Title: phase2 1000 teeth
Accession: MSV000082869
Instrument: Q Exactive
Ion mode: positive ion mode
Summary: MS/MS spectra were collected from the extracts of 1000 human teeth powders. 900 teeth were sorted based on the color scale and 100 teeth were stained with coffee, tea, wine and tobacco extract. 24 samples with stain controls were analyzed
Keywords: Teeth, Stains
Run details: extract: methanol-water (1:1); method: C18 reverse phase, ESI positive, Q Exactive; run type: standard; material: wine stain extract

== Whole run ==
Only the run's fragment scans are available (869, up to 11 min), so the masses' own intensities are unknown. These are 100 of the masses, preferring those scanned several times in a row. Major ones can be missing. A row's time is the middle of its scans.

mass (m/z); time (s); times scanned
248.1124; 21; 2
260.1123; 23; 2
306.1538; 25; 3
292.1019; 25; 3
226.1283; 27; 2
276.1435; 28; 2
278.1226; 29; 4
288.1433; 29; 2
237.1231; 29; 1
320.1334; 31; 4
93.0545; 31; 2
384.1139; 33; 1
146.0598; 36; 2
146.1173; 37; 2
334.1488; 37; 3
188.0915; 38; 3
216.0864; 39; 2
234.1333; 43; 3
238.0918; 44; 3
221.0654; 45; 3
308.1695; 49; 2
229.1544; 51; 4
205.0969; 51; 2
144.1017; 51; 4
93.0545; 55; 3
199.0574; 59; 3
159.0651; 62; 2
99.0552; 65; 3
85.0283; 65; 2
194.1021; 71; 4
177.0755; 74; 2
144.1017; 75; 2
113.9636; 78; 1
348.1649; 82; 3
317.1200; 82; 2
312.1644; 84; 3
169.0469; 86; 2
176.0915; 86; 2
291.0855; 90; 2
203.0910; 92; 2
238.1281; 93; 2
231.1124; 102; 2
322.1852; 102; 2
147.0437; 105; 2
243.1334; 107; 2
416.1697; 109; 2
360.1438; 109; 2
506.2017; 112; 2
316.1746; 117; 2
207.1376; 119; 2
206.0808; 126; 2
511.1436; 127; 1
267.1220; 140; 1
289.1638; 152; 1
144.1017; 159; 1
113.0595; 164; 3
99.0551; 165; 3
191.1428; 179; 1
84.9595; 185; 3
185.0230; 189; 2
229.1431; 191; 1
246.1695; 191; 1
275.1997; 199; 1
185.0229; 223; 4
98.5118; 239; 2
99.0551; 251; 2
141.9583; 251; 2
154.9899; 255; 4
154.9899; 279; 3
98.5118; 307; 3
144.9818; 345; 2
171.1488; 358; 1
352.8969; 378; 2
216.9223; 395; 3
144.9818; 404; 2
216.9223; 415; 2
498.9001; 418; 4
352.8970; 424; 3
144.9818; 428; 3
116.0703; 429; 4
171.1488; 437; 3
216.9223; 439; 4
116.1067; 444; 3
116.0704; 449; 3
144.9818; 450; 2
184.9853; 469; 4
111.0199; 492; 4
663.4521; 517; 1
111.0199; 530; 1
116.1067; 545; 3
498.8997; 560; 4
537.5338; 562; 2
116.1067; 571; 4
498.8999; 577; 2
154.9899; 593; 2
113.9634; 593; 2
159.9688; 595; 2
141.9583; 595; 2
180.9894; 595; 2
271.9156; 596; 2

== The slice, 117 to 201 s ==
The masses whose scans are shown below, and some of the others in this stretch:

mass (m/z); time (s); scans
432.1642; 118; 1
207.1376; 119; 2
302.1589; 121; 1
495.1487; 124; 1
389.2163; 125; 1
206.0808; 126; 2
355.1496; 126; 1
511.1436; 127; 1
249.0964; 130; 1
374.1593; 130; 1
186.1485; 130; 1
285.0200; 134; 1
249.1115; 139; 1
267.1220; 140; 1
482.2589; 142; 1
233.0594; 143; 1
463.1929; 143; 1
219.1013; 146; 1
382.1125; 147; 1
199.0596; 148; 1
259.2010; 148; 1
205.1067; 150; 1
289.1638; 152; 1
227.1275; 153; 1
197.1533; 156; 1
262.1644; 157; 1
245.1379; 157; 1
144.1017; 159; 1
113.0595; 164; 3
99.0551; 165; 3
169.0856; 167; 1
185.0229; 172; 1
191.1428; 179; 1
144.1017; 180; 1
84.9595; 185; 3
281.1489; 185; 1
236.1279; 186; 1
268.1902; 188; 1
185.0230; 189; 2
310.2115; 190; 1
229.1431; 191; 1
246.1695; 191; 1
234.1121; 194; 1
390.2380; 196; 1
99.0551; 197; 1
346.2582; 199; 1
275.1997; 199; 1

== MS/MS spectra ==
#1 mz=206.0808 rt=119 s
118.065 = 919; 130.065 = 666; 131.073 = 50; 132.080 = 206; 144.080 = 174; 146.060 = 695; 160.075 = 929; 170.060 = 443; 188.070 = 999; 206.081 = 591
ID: The precursor loses H2O (water) to 188.070, H4O2 (two waters) to 170.060, CH2O2 (formic acid (or H2O + CO)) to 160.075. Characteristic ions: 130.065 indolylmethyl (quinolinium). Neutral formula C11H11NO3 ([M+H]+); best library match Indolelactic acid, SMILES O=C(O)C(O)Cc1c[nH]c2ccccc12. Belongs to Indoles and derivatives.

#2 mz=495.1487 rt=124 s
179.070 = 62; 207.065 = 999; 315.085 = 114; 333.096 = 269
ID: The ion is C23H27O12+. Estimated probability 0.99.

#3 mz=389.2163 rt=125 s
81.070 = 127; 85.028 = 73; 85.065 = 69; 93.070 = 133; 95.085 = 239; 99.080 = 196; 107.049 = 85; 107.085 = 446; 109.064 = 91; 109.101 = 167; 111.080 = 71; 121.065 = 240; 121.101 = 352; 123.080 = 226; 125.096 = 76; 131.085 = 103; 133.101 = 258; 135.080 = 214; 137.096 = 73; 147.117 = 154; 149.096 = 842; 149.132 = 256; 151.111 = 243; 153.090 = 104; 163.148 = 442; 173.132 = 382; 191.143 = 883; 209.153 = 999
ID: Assigned ions: 209.153 C13H21O2+, 191.143 C13H19O+, 173.132 C13H17+, 163.148 C12H19+, 149.096 C10H13O+, 107.085 C8H11+. Ion C19H33O8+, likely [M+H]+ of C19H32O8; structure open. Estimated probability 0.97. Likely class: Fatty Acyls.

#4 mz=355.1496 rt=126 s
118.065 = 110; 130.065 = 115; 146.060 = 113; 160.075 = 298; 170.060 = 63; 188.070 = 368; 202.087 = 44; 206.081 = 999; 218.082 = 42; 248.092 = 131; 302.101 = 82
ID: Ion C16H23N2O7+, likely [M+NH4]+ of C16H19NO7; structure open. Estimated probability 1.00.
Structure candidates for C16H19NO7 [M+NH4]+, most likely first: O=C(O)C(O)Cc1cn(C2OC(CO)C(O)C2O)c2ccccc12 (in silico), p=0.15; none of these, p=0.85

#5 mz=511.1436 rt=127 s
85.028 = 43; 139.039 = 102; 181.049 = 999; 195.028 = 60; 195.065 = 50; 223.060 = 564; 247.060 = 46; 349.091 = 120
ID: The ion is C23H27O13+. Estimated probability 1.00.

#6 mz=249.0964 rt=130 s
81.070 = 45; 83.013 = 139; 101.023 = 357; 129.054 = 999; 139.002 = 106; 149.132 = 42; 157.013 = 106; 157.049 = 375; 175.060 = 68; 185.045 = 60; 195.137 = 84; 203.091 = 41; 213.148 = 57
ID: Ion C10H17O7+, likely [M+H]+ of C10H16O7; structure open. Estimated probability 1.00.

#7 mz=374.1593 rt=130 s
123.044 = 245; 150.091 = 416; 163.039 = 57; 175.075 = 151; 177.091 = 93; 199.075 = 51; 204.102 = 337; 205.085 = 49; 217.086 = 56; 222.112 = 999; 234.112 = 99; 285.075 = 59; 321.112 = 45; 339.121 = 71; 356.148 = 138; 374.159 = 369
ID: Assigned ions: 222.112 C12H16NO3+, 150.091 C9H12NO+. The ion is C20H24NO6+. Estimated probability 1.00. Likely class: Flavonoids.

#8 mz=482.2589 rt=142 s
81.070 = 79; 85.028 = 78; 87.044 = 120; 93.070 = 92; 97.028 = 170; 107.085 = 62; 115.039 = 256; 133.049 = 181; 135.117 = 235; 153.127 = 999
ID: Fragment formulas: 153.127 C10H17O+, 135.117 C10H15+, 133.049 C5H9O4+, 115.039 C5H7O3+, 97.028 C5H5O2+, 87.044 C4H7O2+. Level 3: related to the [M+NH4]+ ion of a known compound, CC(O)C=CC1C(C)CC(OC2OC(COC3OCC(O)(CO)C3O)C(O)C(O)C2O)CC1(C)C, with -C3H6 (-42.0470 Da). So [M+NH4]+ of C21H36O11. The link is tentative.

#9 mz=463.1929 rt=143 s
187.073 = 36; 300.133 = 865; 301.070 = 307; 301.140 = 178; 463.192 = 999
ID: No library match. Formula: undetermined. Precursor loses C6H10O5 to 301.140.

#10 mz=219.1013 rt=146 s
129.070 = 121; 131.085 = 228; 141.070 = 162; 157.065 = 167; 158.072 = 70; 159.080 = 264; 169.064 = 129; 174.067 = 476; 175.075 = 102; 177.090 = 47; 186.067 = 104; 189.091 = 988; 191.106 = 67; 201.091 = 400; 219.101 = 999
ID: Fragments: 201.091 C13H13O2+, 189.091 C12H13O2+. The ion is C13H15O3+. Estimated probability 1.00.

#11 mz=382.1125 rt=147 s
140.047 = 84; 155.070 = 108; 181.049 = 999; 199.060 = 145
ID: Ion C17H20NO9+, likely [M+NH4]+ of C17H16O9; structure open. Estimated probability 0.88.
Structure candidates for C17H16O9 [M+NH4]+, most likely first: COc1cc(C(=O)Oc2cc(O)cc(O)c2CC(=O)O)cc(OC)c1O, p=0.42; none of these, p=0.58

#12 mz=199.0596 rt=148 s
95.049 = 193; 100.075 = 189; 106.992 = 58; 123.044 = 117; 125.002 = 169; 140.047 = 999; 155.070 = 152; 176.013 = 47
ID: Peaks explained: 155.070 C8H11O3+, 123.044 C7H7O2+, 95.049 C6H7O+. Likely Syringic acid, COc1cc(C(=O)O)cc(OC)c1O (C9H10O5, [M+H]+). Estimated probability 0.79. Likely class: Benzene and substituted derivatives.
Structure candidates for C9H10O5 [M+H]+, most likely first: Syringic acid, COc1cc(C(=O)O)cc(OC)c1O, p=0.79; none of these, p=0.21

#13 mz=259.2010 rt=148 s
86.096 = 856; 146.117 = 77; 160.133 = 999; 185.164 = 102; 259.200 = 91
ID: Ion C13H27N2O3+, likely [M+H]+ of C13H26N2O3; structure open. Estimated probability 0.99. Likely class: Carboxylic acids and derivatives.

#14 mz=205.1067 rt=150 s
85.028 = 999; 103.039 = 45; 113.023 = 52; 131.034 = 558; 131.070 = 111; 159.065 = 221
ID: Ion C9H17O5+, likely [M+H]+ of C9H16O5; structure open. Estimated probability 0.99.
Structure candidates for C9H16O5 [M+H]+, most likely first: diethyl 2-hydroxypentanedioate, CCOC(=O)CCC(O)C(=O)OCC, p=0.15; none of these, p=0.85

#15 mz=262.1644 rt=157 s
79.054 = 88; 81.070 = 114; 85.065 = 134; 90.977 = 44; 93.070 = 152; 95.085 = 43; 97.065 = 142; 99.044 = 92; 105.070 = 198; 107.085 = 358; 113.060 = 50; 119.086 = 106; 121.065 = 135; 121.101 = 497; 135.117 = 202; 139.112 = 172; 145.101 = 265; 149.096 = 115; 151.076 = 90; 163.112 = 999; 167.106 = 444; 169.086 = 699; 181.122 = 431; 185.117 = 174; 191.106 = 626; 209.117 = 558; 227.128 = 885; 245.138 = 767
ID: Peaks explained: 227.128 C12H19O4+, 163.112 C11H15O+. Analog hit: 3-(5,6-dihydroxyheptyl)-4-methyl-2H-furan-5-one | CC1=C(CCCCC(O)C(C)O)COC1=O | [M+NH4]+ | delta +15.9949 | +O. So [M+NH4]+ of C12H20O5. The scaffold is a hypothesis.

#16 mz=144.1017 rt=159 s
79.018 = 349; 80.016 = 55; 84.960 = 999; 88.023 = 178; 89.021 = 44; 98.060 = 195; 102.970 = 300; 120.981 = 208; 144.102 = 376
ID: Assigned ions: 98.060 C5H8NO+, 79.018 C5H3O+. Best ion formula, uncertain: C7H14NO2+. Much of the strong signal is not assigned to this ion.

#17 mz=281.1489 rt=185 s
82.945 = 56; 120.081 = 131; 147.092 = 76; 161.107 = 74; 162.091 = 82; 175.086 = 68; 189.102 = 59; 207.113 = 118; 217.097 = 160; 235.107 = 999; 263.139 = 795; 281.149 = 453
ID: Ion C14H21N2O4+, likely [M+H]+ of C14H20N2O4; structure open. Estimated probability 0.95.

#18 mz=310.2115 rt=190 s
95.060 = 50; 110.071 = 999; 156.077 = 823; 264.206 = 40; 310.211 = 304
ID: [M+H]+ of C16H27N3O3; best candidate, uncertain: C10:0 N-Acyl Histidine, CCCCCCCCCC(=O)NC(Cc1cnc[nH]1)C(=O)O. Estimated probability 0.61. Likely class: Carboxylic acids and derivatives.
Structure candidates for C16H27N3O3 [M+H]+, most likely first: C10:0 N-Acyl Histidine, CCCCCCCCCC(=O)NC(Cc1cnc[nH]1)C(=O)O, p=0.61; none of these, p=0.39

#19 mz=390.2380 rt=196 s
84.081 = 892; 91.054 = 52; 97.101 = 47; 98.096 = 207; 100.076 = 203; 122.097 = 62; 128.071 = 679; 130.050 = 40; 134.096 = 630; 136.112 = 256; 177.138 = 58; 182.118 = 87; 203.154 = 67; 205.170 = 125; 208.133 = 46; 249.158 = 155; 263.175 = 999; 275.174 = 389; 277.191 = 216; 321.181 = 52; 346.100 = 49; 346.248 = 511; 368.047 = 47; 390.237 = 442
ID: The ion is C21H32N3O4+. Estimated probability 1.00.

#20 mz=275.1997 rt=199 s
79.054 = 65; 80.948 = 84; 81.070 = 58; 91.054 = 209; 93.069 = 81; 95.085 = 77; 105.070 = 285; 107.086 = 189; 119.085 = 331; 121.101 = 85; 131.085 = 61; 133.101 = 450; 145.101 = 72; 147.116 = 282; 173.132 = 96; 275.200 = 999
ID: Fragments: 147.116 C11H15+, 133.101 C10H13+, 119.085 C9H11+, 107.086 C8H11+, 105.070 C8H9+, 91.054 C7H7+. The ion is C18H27O2+. Estimated probability 1.00. Likely class: Fatty Acyls.

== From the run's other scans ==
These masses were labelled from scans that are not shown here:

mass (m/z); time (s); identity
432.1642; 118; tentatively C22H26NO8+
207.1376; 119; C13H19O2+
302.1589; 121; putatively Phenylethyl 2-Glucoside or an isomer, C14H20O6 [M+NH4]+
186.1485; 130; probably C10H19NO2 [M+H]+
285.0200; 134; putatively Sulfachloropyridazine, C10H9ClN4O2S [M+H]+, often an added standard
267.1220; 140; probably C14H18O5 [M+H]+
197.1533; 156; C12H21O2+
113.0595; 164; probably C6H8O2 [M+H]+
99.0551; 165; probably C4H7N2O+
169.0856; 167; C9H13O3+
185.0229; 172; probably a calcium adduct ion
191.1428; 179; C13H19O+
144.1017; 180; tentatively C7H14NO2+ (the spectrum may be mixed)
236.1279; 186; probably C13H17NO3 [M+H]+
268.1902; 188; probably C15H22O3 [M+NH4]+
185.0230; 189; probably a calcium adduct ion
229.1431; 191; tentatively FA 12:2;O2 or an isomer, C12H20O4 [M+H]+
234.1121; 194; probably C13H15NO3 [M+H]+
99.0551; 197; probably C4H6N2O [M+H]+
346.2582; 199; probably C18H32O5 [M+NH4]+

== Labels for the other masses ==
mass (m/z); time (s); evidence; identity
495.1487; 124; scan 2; C23H27O12+
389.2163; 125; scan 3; probably C19H32O8 [M+H]+
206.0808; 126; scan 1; putatively Indolelactic acid, C11H11NO3 [M+H]+
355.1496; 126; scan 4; probably C16H19NO7 [M+NH4]+
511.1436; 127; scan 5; C23H27O13+
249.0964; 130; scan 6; probably C10H16O7 [M+H]+
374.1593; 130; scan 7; C20H24NO6+
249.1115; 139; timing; probably [M+H-H2O]+ of the molecule that gives 267.1220 (C14H18O5)
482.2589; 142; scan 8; probably C21H36O11 [M+NH4]+
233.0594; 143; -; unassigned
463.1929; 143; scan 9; unassigned
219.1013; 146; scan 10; C13H15O3+
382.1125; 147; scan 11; probably C17H16O9 [M+NH4]+
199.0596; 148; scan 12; likely Syringic acid, C9H10O5 [M+H]+
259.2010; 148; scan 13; probably C13H26N2O3 [M+H]+
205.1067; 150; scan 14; probably C9H16O5 [M+H]+
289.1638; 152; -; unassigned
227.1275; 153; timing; probably [M+H-H2O]+ of the molecule that gives 262.1644 (C12H20O5)
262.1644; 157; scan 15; probably C12H20O5 [M+NH4]+
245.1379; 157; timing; probably [M+H]+ of the molecule that gives 262.1644 (C12H20O5)
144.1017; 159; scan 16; tentatively C7H14NO2+ (the spectrum may be mixed)
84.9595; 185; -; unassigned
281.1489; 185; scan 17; probably C14H20N2O4 [M+H]+
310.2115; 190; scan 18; tentatively C10:0 N-Acyl Histidine, C16H27N3O3 [M+H]+
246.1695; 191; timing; probably [M+NH4]+ of the molecule that gives 229.1431 (tentatively FA 12:2;O2 or an isomer)
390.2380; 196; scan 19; C21H32N3O4+
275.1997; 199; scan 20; C18H27O2+

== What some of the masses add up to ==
- At 140 s, 2 masses probably come from one molecule, C14H18O5: 267.1220 [M+H]+ and 249.1115 [M+H-H2O]+.
- At 157 s, 3 masses probably come from one molecule, C12H20O5: 262.1644 [M+NH4]+, 245.1379 [M+H]+ and 227.1275 [M+H-H2O]+.
- At 191 s, 2 masses probably come from one molecule, tentatively FA 12:2;O2 or an isomer (C12H20O4): 229.1431 [M+H]+ and 246.1695 [M+NH4]+.